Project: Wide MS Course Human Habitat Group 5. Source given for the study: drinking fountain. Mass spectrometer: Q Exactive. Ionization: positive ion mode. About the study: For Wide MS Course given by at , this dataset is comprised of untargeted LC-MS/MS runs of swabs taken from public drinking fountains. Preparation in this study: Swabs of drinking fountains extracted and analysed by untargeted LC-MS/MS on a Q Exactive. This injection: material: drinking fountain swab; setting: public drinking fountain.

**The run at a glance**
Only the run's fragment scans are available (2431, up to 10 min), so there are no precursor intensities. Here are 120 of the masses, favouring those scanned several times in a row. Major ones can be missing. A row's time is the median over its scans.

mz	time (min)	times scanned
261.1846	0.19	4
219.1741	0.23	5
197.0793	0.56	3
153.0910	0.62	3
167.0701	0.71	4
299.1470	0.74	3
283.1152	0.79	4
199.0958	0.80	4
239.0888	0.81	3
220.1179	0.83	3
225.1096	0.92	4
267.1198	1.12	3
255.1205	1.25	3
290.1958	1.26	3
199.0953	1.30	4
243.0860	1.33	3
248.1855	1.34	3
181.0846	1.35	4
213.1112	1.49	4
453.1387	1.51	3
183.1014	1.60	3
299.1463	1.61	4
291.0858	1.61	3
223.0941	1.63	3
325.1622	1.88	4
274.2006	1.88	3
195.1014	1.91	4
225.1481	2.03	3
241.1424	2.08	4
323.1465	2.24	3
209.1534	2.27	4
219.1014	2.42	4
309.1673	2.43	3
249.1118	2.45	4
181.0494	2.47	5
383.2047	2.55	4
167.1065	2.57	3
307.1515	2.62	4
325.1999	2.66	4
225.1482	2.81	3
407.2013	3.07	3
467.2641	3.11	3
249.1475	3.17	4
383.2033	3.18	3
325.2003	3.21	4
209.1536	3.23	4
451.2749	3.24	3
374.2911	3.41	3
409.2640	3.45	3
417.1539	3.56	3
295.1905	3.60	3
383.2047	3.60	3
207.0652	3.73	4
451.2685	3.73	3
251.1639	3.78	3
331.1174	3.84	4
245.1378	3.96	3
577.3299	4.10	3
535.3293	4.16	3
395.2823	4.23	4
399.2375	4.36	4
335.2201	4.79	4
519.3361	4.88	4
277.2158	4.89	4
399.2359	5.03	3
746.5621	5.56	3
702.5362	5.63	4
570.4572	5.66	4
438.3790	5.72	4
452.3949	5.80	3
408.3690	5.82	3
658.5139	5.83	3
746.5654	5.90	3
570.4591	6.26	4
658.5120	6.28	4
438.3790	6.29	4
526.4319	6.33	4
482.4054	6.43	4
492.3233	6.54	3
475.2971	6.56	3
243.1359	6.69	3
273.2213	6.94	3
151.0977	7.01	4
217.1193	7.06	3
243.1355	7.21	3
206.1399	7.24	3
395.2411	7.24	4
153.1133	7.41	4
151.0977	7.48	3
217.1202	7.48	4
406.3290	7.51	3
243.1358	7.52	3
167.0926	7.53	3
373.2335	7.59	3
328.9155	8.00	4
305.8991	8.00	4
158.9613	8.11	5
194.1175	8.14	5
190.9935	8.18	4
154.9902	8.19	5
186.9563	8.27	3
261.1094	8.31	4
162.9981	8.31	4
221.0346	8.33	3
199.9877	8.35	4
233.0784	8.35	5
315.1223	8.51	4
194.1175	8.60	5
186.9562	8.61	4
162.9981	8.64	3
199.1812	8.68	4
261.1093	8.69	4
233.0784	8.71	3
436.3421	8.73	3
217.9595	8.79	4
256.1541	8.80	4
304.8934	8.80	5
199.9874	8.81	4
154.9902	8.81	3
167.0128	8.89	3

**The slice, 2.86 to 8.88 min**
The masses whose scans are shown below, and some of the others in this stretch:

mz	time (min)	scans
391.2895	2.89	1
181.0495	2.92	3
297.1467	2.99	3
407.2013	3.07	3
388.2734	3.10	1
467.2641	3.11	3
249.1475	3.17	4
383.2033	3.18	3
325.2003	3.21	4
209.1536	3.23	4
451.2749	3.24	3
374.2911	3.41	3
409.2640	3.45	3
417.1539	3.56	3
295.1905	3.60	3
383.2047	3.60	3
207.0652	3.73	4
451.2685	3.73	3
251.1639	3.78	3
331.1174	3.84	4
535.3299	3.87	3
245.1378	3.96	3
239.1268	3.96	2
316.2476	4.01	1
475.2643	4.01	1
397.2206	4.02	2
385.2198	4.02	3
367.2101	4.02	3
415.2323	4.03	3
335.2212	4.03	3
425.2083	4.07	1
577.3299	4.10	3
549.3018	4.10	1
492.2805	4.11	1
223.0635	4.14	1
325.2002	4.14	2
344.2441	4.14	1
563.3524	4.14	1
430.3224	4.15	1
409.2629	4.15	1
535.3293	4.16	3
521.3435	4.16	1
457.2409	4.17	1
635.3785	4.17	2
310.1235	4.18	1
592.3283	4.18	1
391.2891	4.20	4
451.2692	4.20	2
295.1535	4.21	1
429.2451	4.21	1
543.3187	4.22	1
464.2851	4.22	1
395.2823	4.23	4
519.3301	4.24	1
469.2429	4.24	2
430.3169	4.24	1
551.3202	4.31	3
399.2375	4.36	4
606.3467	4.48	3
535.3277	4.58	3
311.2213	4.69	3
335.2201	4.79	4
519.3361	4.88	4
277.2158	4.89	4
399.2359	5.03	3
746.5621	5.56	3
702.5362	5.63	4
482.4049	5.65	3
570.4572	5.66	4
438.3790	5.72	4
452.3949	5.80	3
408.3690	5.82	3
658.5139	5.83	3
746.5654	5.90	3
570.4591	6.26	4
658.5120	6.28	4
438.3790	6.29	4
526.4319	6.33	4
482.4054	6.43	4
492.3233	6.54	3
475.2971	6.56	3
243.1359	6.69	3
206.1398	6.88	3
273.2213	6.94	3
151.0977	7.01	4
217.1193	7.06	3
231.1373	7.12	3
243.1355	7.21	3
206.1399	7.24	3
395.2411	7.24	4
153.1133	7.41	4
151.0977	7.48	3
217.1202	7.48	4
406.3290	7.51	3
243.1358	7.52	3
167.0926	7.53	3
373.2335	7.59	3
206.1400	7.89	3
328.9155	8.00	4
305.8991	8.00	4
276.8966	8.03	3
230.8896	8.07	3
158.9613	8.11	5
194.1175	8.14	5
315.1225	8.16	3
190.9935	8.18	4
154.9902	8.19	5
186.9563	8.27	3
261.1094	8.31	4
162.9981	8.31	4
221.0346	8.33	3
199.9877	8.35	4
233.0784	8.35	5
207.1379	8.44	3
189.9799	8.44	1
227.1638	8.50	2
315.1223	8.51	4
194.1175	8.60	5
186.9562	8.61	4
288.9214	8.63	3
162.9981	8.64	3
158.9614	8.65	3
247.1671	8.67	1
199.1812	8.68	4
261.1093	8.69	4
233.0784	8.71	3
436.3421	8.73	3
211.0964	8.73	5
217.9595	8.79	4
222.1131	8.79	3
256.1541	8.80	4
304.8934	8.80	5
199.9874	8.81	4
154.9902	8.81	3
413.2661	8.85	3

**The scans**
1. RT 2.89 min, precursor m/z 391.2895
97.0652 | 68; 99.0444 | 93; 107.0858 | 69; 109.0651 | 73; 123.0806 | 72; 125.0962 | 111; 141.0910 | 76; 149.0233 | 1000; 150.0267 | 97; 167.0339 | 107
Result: By mass alone: 141.0910 C8H13O2+, 109.0651 C7H9O+, 107.0858 C8H11+, 99.0444 C5H7O2+, 97.0652 C6H9O+. Formula: undetermined. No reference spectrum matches.

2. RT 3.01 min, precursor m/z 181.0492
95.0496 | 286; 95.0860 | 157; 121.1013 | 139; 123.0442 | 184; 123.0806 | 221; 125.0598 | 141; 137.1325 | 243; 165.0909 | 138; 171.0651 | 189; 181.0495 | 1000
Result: Composition C9H9O4+; not identified further. May be an in-source fragment.

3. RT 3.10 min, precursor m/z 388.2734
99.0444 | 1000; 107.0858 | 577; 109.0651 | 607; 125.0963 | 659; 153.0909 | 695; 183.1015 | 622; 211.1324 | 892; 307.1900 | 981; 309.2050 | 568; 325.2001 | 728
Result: By mass alone: 109.0651 C7H9O+, 107.0858 C8H11+, 99.0444 C5H7O2+. Formula: undetermined. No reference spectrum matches.

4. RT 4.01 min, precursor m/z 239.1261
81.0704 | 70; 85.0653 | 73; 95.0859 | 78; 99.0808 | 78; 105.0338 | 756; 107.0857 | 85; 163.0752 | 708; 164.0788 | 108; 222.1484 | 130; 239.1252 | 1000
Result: By mass alone: 107.0857 C8H11+, 99.0808 C6H11O+, 95.0859 C7H11+, 85.0653 C5H9O+, 81.0704 C6H9+. Formula: undetermined. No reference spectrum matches.

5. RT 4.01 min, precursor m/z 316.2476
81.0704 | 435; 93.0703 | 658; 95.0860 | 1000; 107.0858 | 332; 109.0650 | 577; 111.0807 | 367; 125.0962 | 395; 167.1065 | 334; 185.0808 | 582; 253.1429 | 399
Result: Ion C17H34NO4+, likely [M+NH4]+ of C17H30O4; structure open. Confidence 0.78.
Peaks: 81.0704 = C6H9+ | 93.0703 = C7H9+ | 95.0860 = C7H11+ | 107.0858 = C8H11+ | 109.0650 = C7H9O+ | 111.0807 = C7H11O+ | 167.1065 = C10H15O2+

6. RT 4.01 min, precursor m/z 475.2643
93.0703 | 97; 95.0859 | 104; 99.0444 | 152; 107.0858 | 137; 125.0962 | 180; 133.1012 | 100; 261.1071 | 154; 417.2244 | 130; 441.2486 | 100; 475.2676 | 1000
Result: Ranked ion formulas (unconfirmed): C22H39N2O9+, score 0.70. The first would be C22H38N2O9 as [M+H]+. Assuming C22H39N2O9+: peaks explained: 417.2244 C19H33N2O8+, 261.1071 C10H17N2O6+, 133.1012 C10H13+, 107.0858 C8H11+, 99.0444 C5H7O2+, 95.0859 C7H11+, 93.0703 C7H9+. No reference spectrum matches.

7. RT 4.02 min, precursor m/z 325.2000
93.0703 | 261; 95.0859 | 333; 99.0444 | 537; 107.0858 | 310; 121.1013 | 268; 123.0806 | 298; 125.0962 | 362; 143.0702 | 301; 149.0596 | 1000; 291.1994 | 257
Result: Ion C18H29O5+, likely [M+H]+ of C18H28O5; structure open. Confidence 0.87.
Ranked candidates for C18H28O5 [M+H]+: 9% Hymeglusin, CC(=CC(=O)O)C=C(C)CC(C)CCCCC1OC(=O)C1CO | 5% CC12CC3OCCCC3OC1CC1OC3CCCOC3CC1O2 | 86% something else
Peaks: 93.0703 = C7H9+ | 95.0859 = C7H11+ | 99.0444 = C5H7O2+ | 107.0858 = C8H11+ | 143.0702 = C7H11O3+ | 149.0596 = C9H9O2+

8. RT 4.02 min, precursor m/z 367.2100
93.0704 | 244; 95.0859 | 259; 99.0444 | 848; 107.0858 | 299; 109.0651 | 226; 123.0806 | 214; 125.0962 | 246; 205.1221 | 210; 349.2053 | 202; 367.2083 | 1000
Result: By mass alone: 109.0651 C7H9O+, 107.0858 C8H11+, 99.0444 C5H7O2+, 95.0859 C7H11+, 93.0704 C7H9+. Ranked ion formulas (unconfirmed): C20H31O6+, score 0.33. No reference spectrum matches.

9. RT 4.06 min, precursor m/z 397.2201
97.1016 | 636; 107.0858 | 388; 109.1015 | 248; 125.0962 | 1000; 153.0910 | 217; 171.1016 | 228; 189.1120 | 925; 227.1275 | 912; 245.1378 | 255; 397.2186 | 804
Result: By mass alone: 171.1016 C9H15O3+, 109.1015 C8H13+, 107.0858 C8H11+, 97.1016 C7H13+. Ranked ion formulas (unconfirmed): C21H33O7+, score 0.15. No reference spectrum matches.

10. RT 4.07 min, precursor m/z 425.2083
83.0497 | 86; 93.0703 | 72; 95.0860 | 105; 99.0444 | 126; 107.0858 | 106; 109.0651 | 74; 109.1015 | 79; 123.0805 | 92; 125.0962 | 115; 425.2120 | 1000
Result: Ranked ion formulas (unconfirmed): C22H34O6P+, score 0.80; C27H30NaO3+, score 0.11. The first would be C22H33O6P as [M+H]+. Assuming C22H34O6P+: assigned ions: 109.1015 C8H13+, 109.0651 C7H9O+, 107.0858 C8H11+, 99.0444 C5H7O2+, 95.0860 C7H11+, 93.0703 C7H9+, 83.0497 C5H7O+. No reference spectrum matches.

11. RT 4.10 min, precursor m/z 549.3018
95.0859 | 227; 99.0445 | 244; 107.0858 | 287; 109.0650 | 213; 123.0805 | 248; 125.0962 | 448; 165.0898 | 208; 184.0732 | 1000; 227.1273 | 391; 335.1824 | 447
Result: By mass alone: 109.0650 C7H9O+, 107.0858 C8H11+, 99.0445 C5H7O2+, 95.0859 C7H11+. Formula: undetermined. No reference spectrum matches.

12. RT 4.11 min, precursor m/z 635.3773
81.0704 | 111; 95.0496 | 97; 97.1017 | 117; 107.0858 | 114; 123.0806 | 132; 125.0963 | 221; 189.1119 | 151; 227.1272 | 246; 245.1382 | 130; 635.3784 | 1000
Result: Ion formula probably C35H55O10+. A better scan would help confirm this. Confidence 0.78.
Peaks: 81.0704 = C6H9+ | 95.0496 = C6H7O+ | 97.1017 = C7H13+ | 107.0858 = C8H11+ | 189.1119 = C9H17O4+ | 227.1272 = C12H19O4+ | 245.1382 = C12H21O5+ | 635.3784 = C35H55O10+ precursor

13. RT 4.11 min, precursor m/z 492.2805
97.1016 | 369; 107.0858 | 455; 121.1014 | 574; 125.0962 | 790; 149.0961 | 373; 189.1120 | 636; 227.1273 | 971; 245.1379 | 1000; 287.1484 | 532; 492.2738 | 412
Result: Ranked ion formulas (unconfirmed): C23H42NO10+, score 0.86. Assuming C23H42NO10+: assigned ions: 287.1484 C14H23O6+, 245.1379 C12H21O5+, 227.1273 C12H19O4+, 189.1120 C9H17O4+, 107.0858 C8H11+, 97.1016 C7H13+. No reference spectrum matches.

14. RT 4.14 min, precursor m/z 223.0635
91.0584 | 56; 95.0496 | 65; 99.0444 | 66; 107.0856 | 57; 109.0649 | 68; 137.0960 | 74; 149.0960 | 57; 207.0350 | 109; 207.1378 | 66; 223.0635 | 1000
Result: Likely inorganic or metal-containing ion. A better scan would help confirm this. Confidence 0.78.

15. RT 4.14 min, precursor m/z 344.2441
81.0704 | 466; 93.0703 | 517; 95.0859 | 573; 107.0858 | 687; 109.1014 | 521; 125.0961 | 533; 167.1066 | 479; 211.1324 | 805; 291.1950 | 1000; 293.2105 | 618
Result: Ion formula probably C18H34NO5+. Confidence 0.81.
Peaks: 81.0704 = C6H9+ | 93.0703 = C7H9+ | 95.0859 = C7H11+ | 107.0858 = C8H11+ | 109.1014 = C8H13+ | 167.1066 = C10H15O2+ | 211.1324 = C12H19O3+ | 291.1950 = C18H27O3+

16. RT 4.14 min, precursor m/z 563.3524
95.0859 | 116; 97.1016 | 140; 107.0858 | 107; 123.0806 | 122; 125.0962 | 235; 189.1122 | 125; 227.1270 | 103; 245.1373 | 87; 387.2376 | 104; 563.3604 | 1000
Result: By mass alone: 107.0858 C8H11+, 97.1016 C7H13+, 95.0859 C7H11+. Ranked ion formulas (unconfirmed): C27H51N2O10+, score 0.31. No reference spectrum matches.

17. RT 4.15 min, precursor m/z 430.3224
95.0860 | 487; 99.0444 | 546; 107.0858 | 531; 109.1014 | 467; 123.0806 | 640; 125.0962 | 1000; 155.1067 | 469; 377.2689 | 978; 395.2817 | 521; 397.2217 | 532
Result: By mass alone: 155.1067 C9H15O2+, 109.1014 C8H13+, 107.0858 C8H11+, 99.0444 C5H7O2+, 95.0860 C7H11+. Formula: undetermined. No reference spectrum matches.

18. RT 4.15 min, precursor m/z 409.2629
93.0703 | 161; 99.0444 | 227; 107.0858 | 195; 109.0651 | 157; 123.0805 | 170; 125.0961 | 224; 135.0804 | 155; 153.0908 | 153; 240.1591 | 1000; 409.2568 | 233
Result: By mass alone: 109.0651 C7H9O+, 107.0858 C8H11+, 99.0444 C5H7O2+, 93.0703 C7H9+. Ranked ion formulas (unconfirmed): C21H37N4O2S+, score 0.26. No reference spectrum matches.

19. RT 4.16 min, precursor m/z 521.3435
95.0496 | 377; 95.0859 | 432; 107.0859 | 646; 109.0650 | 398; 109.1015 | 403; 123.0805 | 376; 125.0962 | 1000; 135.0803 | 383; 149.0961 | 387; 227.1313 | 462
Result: By mass alone: 109.1015 C8H13+, 109.0650 C7H9O+, 107.0859 C8H11+, 95.0859 C7H11+, 95.0496 C6H7O+. Ranked ion formulas (unconfirmed): C25H49N2O9+, score 0.14. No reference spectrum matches.

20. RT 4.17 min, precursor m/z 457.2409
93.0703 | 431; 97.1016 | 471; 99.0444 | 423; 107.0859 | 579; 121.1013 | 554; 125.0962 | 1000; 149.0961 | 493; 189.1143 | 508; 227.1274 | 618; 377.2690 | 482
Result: By mass alone: 107.0859 C8H11+, 99.0444 C5H7O2+, 97.1016 C7H13+, 93.0703 C7H9+. Formula: undetermined. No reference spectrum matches.

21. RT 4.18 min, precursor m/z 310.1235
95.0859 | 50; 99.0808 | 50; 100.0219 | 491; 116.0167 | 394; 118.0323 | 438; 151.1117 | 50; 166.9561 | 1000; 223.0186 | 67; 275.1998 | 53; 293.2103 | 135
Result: By mass alone: 151.1117 C10H15O+, 95.0859 C7H11+. Formula: undetermined. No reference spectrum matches.

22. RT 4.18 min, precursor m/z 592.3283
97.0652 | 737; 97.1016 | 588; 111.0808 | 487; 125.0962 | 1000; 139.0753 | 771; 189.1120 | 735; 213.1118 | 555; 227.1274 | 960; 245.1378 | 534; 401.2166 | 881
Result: By mass alone: 111.0808 C7H11O+, 97.1016 C7H13+, 97.0652 C6H9O+. Formula: undetermined. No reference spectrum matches.

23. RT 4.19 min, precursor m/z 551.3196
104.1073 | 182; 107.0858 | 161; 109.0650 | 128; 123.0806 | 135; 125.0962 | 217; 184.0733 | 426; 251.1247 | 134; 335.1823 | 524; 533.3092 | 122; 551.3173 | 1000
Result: Mass differences fit H2O to 533.3092. By mass alone: 109.0650 C7H9O+, 107.0858 C8H11+, 104.1073 C5H14NO+. Formula: undetermined. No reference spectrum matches.

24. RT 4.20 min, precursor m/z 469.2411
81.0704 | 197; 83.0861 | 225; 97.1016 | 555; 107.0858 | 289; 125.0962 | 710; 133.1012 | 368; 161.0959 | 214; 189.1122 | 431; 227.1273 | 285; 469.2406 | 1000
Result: Ion formula probably C22H38NaO9+.
Peaks: 81.0704 = C6H9+ | 83.0861 = C6H11+ | 97.1016 = C7H13+ | 107.0858 = C8H11+ | 133.1012 = C10H13+ | 161.0959 = C11H13O+ | 189.1122 = C9H17O4+ | 227.1273 = C12H19O4+ | 469.2406 = C22H38NaO9+ precursor

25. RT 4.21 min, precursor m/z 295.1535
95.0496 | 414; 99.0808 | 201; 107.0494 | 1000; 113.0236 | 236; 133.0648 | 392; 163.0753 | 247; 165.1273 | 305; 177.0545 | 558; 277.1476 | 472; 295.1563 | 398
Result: By mass alone: 165.1273 C11H17O+, 113.0236 C5H5O3+, 107.0494 C7H7O+, 99.0808 C6H11O+, 95.0496 C6H7O+. Formula: undetermined. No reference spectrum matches.

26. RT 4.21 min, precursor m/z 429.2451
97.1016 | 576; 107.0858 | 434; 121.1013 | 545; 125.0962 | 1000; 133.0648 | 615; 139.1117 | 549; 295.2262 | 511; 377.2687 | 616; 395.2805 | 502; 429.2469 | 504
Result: By mass alone: 139.1117 C9H15O+, 107.0858 C8H11+, 97.1016 C7H13+. Formula: undetermined. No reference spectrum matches.

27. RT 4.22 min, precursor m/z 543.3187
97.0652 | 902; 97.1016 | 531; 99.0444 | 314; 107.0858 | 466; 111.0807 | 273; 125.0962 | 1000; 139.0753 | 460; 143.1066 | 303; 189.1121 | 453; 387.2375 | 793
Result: Ion formula probably C28H47O10+. A better scan would help confirm this. Confidence 0.81.
Peaks: 97.0652 = C6H9O+ | 97.1016 = C7H13+ | 99.0444 = C5H7O2+ | 107.0858 = C8H11+ | 111.0807 = C7H11O+ | 139.0753 = C8H11O2+ | 143.1066 = C8H15O2+ | 189.1121 = C9H17O4+ | 387.2375 = C20H35O7+

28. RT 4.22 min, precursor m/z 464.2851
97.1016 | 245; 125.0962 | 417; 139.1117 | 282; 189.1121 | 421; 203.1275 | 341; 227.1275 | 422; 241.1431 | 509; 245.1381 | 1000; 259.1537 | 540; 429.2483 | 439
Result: Ion formula probably C22H42NO9+.
Peaks: 97.1016 = C7H13+ | 139.1117 = C9H15O+ | 189.1121 = C9H17O4+ | 203.1275 = C10H19O4+ | 227.1275 = C12H19O4+ | 241.1431 = C13H21O4+ | 245.1381 = C12H21O5+ | 259.1537 = C13H23O5+ | 429.2483 = C22H37O8+

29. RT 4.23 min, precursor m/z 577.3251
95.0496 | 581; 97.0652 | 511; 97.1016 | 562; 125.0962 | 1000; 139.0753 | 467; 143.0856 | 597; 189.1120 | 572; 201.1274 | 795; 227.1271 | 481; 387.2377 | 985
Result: By mass alone: 143.0856 C11H11+, 97.1016 C7H13+, 97.0652 C6H9O+, 95.0496 C6H7O+. Formula: undetermined. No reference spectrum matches.

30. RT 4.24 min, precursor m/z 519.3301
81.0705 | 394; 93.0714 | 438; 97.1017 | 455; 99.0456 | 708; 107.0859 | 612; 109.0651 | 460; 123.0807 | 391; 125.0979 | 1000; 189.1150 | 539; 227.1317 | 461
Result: By mass alone: 109.0651 C7H9O+, 107.0859 C8H11+, 97.1017 C7H13+, 81.0705 C6H9+. Formula: undetermined. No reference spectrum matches.

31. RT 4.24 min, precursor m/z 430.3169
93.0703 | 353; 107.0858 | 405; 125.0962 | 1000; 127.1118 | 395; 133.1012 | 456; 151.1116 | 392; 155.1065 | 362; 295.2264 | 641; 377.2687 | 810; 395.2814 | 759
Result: Ion C23H44NO6+, likely [M+NH4]+ of C23H40O6; structure open. Confidence 0.89.
Peaks: 93.0703 = C7H9+ | 107.0858 = C8H11+ | 127.1118 = C8H15O+ | 133.1012 = C10H13+ | 151.1116 = C10H15O+ | 155.1065 = C9H15O2+ | 295.2264 = C18H31O3+ | 377.2687 = C23H37O4+

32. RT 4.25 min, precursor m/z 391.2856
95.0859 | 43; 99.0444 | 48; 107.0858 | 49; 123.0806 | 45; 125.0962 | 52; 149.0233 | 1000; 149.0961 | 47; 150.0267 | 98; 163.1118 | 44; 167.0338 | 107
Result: Ion formula probably C24H39O4+. Confidence 0.87. Class: Benzene and substituted derivatives.
Peaks: 95.0859 = C7H11+ | 99.0444 = C5H7O2+ | 107.0858 = C8H11+ | 149.0233 = C8H5O3+ | 163.1118 = C11H15O+ | 167.0338 = C8H7O4+

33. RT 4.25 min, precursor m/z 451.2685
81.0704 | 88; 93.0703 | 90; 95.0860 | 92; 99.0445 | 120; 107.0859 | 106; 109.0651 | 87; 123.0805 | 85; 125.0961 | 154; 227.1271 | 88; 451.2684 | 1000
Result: Ion formula probably C25H39O7+. A better scan would help confirm this. Confidence 0.76.
Peaks: 81.0704 = C6H9+ | 93.0703 = C7H9+ | 95.0860 = C7H11+ | 99.0445 = C5H7O2+ | 107.0859 = C8H11+ | 109.0651 = C7H9O+ | 227.1271 = C12H19O4+ | 451.2684 = C25H39O7+ precursor

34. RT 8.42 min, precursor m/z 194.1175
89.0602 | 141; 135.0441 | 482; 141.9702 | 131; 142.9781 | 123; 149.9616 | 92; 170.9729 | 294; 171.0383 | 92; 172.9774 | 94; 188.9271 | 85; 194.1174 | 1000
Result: Composition C11H16NO2+; not identified further.

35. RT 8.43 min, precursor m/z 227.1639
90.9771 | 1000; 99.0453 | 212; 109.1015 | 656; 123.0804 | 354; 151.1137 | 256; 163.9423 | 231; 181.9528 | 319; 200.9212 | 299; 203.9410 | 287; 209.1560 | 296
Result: By mass alone: 109.1015 C8H13+. Formula: undetermined. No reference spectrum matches.

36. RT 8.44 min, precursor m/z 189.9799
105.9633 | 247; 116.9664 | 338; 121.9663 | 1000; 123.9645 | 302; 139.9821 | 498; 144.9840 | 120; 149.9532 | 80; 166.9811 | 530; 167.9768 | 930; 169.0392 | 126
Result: Likely inorganic or metal-containing ion. Confidence 0.80.

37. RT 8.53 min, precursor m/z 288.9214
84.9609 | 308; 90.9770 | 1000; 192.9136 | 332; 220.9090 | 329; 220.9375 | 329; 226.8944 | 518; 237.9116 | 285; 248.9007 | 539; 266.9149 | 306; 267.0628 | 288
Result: Likely inorganic or metal-containing ion. Confidence 0.80.

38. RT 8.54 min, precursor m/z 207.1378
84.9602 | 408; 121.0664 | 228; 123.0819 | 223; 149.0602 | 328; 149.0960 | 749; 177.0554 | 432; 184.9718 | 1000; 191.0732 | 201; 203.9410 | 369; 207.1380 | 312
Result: Ion formula probably C13H19O2+. The call may need more than this one scan. Some main peaks are unassigned, so the spectrum may be mixed.

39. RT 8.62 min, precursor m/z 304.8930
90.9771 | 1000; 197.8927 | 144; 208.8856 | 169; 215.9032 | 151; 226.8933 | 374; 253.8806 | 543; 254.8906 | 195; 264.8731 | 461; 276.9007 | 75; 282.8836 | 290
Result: Likely inorganic or metal-containing ion. Confidence 0.80.

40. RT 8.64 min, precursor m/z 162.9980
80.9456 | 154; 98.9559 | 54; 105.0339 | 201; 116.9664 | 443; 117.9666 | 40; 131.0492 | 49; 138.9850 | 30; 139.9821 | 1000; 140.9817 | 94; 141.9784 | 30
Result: Likely inorganic or metal-containing ion. Confidence 0.80.

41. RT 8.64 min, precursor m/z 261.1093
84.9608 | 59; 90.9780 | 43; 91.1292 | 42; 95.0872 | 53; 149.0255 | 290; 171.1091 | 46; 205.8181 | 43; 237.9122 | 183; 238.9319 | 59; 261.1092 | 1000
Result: Likely inorganic or metal-containing ion. A better scan would help confirm this. Confidence 0.78.

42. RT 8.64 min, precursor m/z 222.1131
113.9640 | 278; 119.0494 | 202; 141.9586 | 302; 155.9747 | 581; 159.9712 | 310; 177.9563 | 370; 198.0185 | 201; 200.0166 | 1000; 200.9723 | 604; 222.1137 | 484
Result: Ion formula probably C12H16NO3+. The call may need more than this one scan. Some main peaks are unassigned, so the spectrum may be mixed.

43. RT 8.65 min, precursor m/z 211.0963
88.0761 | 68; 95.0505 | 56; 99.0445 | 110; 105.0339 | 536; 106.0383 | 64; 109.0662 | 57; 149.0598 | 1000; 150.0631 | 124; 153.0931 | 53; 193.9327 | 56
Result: [M+H]+ of C11H14O4; best candidate, uncertain: 2-(2-Hydroxyethoxy)ethyl benzoate, O=C(OCCOCCO)c1ccccc1. Confidence 0.63. Class: Benzene and substituted derivatives.
Ranked candidates for C11H14O4 [M+H]+: 63% 2-(2-Hydroxyethoxy)ethyl benzoate, O=C(OCCOCCO)c1ccccc1 | 37% something else
Peaks: 99.0445 = C5H7O2+ | 105.0339 = C7H5O+ | 149.0598 = C9H9O2+

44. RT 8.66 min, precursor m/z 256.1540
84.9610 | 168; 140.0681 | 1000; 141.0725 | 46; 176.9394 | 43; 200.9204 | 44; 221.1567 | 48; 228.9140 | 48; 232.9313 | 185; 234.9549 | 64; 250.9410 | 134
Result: Ion formula probably C13H22NO4+. The call may need more than this one scan. Some main peaks are unassigned, so the spectrum may be mixed.

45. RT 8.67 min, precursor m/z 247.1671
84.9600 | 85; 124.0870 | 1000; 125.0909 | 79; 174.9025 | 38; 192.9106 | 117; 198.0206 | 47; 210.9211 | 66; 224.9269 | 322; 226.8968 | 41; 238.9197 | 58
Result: Ion formula probably C12H19N6+. Confidence 0.68.
Peaks: 124.0870 = C6H10N3+

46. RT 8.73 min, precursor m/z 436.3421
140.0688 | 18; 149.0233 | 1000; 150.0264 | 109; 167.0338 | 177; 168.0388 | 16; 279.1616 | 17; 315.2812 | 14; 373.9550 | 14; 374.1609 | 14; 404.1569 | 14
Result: Ion C26H46NO4+, likely [M+NH4]+ of C26H42O4; structure open. Confidence 0.84. Class: Benzene and substituted derivatives.
Ranked candidates for C26H42O4 [M+NH4]+: 10% Dinonyl phthalate, CCCCCCCCCOC(=O)c1ccccc1C(=O)OCCCCCCCCC | 3% dinonan-2-yl benzene-1,3-dicarboxylate, CCCCCCCC(C)OC(=O)c1cccc(C(=O)OC(C)CCCCCCC)c1 | 3% Di(2,6-dimethyl-4-heptyl) phthalate, CC(C)CC(CC(C)C)OC(=O)c1ccccc1C(=O)OC(CC(C)C)CC(C)C | 84% something else
Peaks: 149.0233 = C8H5O3+ | 167.0338 = C8H7O4+

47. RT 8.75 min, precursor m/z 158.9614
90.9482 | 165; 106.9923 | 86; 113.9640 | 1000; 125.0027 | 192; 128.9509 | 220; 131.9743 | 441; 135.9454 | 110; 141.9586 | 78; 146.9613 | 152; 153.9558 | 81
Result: Likely salt cluster ion. Confidence 0.80.

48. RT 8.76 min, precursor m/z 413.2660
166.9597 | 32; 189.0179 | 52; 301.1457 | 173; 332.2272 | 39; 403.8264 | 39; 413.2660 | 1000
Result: Ion formula probably C24H38NaO4+.

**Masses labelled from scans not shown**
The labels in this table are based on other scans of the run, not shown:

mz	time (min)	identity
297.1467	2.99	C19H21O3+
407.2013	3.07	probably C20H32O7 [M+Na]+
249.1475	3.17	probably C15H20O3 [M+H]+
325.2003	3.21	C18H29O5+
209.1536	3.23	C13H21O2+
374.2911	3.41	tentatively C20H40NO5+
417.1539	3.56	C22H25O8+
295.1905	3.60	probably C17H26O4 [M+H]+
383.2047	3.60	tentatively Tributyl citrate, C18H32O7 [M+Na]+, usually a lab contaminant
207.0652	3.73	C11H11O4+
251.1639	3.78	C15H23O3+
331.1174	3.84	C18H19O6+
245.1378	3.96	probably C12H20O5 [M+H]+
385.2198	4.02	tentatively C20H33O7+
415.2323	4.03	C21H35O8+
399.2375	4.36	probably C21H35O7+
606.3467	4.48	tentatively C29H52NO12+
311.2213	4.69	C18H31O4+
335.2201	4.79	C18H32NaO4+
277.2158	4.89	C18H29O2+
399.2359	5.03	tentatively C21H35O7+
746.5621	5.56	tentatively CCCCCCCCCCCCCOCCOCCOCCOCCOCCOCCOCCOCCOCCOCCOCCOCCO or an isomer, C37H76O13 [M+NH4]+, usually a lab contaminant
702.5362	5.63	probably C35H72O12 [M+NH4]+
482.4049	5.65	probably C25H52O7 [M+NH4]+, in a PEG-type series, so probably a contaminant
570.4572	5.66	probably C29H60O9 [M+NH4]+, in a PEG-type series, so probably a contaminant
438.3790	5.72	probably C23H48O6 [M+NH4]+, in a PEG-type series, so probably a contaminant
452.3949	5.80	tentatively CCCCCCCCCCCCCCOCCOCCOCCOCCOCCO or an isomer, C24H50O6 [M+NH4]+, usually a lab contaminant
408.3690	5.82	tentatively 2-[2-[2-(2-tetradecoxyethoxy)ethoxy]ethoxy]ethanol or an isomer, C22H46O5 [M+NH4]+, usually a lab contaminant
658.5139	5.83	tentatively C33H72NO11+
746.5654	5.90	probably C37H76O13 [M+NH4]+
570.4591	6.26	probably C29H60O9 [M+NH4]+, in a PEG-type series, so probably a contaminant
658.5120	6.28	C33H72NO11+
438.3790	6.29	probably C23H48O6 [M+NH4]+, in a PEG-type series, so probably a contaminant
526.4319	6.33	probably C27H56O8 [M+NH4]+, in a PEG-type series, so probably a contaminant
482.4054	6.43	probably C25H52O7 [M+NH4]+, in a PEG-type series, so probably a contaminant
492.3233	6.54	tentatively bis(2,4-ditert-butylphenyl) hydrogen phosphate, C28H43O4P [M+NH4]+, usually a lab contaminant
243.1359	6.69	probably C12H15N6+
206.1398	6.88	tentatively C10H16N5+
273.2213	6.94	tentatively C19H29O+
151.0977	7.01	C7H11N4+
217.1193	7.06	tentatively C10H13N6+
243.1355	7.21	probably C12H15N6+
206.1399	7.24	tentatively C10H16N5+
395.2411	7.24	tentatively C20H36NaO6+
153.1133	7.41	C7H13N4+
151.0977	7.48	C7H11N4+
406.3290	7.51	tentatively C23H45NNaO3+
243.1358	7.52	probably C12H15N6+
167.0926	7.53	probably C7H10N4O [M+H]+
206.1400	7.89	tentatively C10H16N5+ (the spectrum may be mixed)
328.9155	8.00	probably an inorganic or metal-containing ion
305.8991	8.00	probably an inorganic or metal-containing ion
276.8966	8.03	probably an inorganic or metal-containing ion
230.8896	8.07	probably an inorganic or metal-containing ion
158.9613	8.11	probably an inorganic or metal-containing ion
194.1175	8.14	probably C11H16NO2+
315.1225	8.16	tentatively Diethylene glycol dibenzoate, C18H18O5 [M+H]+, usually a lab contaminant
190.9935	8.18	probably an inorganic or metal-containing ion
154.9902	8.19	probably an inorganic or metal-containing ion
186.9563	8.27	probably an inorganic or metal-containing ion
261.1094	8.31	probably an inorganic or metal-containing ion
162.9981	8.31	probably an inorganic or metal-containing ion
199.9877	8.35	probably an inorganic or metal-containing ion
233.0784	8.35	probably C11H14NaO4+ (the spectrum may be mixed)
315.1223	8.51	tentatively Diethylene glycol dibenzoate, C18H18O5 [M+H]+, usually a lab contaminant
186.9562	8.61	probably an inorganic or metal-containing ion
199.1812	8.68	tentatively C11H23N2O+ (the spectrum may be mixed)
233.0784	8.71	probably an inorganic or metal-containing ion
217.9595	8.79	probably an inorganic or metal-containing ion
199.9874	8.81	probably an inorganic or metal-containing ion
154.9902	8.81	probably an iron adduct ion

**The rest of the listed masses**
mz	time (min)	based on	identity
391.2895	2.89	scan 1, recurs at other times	unlabelled (perhaps background, or a peak's tail)
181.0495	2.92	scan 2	probably C9H9O4+
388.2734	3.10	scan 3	unlabelled
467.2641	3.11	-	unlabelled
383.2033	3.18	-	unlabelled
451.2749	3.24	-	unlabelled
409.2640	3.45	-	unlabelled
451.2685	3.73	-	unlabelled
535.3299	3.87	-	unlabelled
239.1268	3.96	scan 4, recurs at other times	unlabelled (perhaps background, or a peak's tail)
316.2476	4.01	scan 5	probably C17H30O4 [M+NH4]+
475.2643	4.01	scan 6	unlabelled
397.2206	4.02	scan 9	unlabelled
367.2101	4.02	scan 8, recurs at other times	unlabelled (perhaps background, or a peak's tail)
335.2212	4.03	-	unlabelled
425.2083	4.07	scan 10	unlabelled
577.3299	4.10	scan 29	unlabelled
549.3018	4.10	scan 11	unlabelled
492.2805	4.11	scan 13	unlabelled
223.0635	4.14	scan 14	probably an inorganic or metal-containing ion
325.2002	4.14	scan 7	probably C18H28O5 [M+H]+
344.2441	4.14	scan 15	tentatively C18H34NO5+
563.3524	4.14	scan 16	unlabelled
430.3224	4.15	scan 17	unlabelled
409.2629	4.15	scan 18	unlabelled
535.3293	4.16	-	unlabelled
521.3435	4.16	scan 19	unlabelled
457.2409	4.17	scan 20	unlabelled
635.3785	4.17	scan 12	tentatively C35H55O10+
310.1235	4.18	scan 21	unlabelled
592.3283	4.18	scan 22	unlabelled
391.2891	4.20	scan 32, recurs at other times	tentatively C24H39O4+ (perhaps background, or a peak's tail)
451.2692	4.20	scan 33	tentatively C25H39O7+
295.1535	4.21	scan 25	unlabelled
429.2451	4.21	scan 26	unlabelled
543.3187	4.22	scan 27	tentatively C28H47O10+
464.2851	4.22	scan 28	tentatively C22H42NO9+
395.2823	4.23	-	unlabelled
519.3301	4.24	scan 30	unlabelled
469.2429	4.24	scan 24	tentatively C22H38NaO9+
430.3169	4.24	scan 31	probably C23H40O6 [M+NH4]+
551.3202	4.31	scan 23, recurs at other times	unlabelled (perhaps background, or a peak's tail)
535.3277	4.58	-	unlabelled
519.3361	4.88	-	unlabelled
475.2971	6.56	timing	probably [M+H]+ of the molecule that gives 492.3233 (C28H43O4P), usually a lab contaminant
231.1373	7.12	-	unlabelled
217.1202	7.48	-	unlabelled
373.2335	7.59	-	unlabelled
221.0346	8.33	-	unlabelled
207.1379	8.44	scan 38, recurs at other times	tentatively C13H19O2+ (the spectrum may be mixed) (perhaps background, or a peak's tail)
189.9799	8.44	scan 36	probably an inorganic or metal-containing ion
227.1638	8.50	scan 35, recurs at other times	unlabelled (perhaps background, or a peak's tail)
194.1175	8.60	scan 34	probably C11H16NO2+
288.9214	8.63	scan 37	probably an inorganic or metal-containing ion
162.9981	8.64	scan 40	probably an inorganic or metal-containing ion
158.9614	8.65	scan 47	probably a salt cluster ion
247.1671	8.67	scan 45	tentatively C12H19N6+
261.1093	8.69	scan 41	probably an inorganic or metal-containing ion
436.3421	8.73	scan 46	probably C26H42O4 [M+NH4]+
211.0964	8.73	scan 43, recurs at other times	tentatively 2-(2-Hydroxyethoxy)ethyl benzoate, C11H14O4 [M+H]+, usually a lab contaminant (perhaps background, or a peak's tail)
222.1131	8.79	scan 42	tentatively C12H16NO3+ (the spectrum may be mixed)
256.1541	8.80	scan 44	tentatively C13H22NO4+ (the spectrum may be mixed)
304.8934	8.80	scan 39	probably an inorganic or metal-containing ion
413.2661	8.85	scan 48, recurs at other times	tentatively C24H38NaO4+ (perhaps background, or a peak's tail)

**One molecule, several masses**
- At 6.54 min, 2 masses probably come from one molecule, tentatively bis(2,4-ditert-butylphenyl) hydrogen phosphate (C28H43O4P), usually a lab contaminant: 492.3233 [M+NH4]+ and 475.2971 [M+H]+.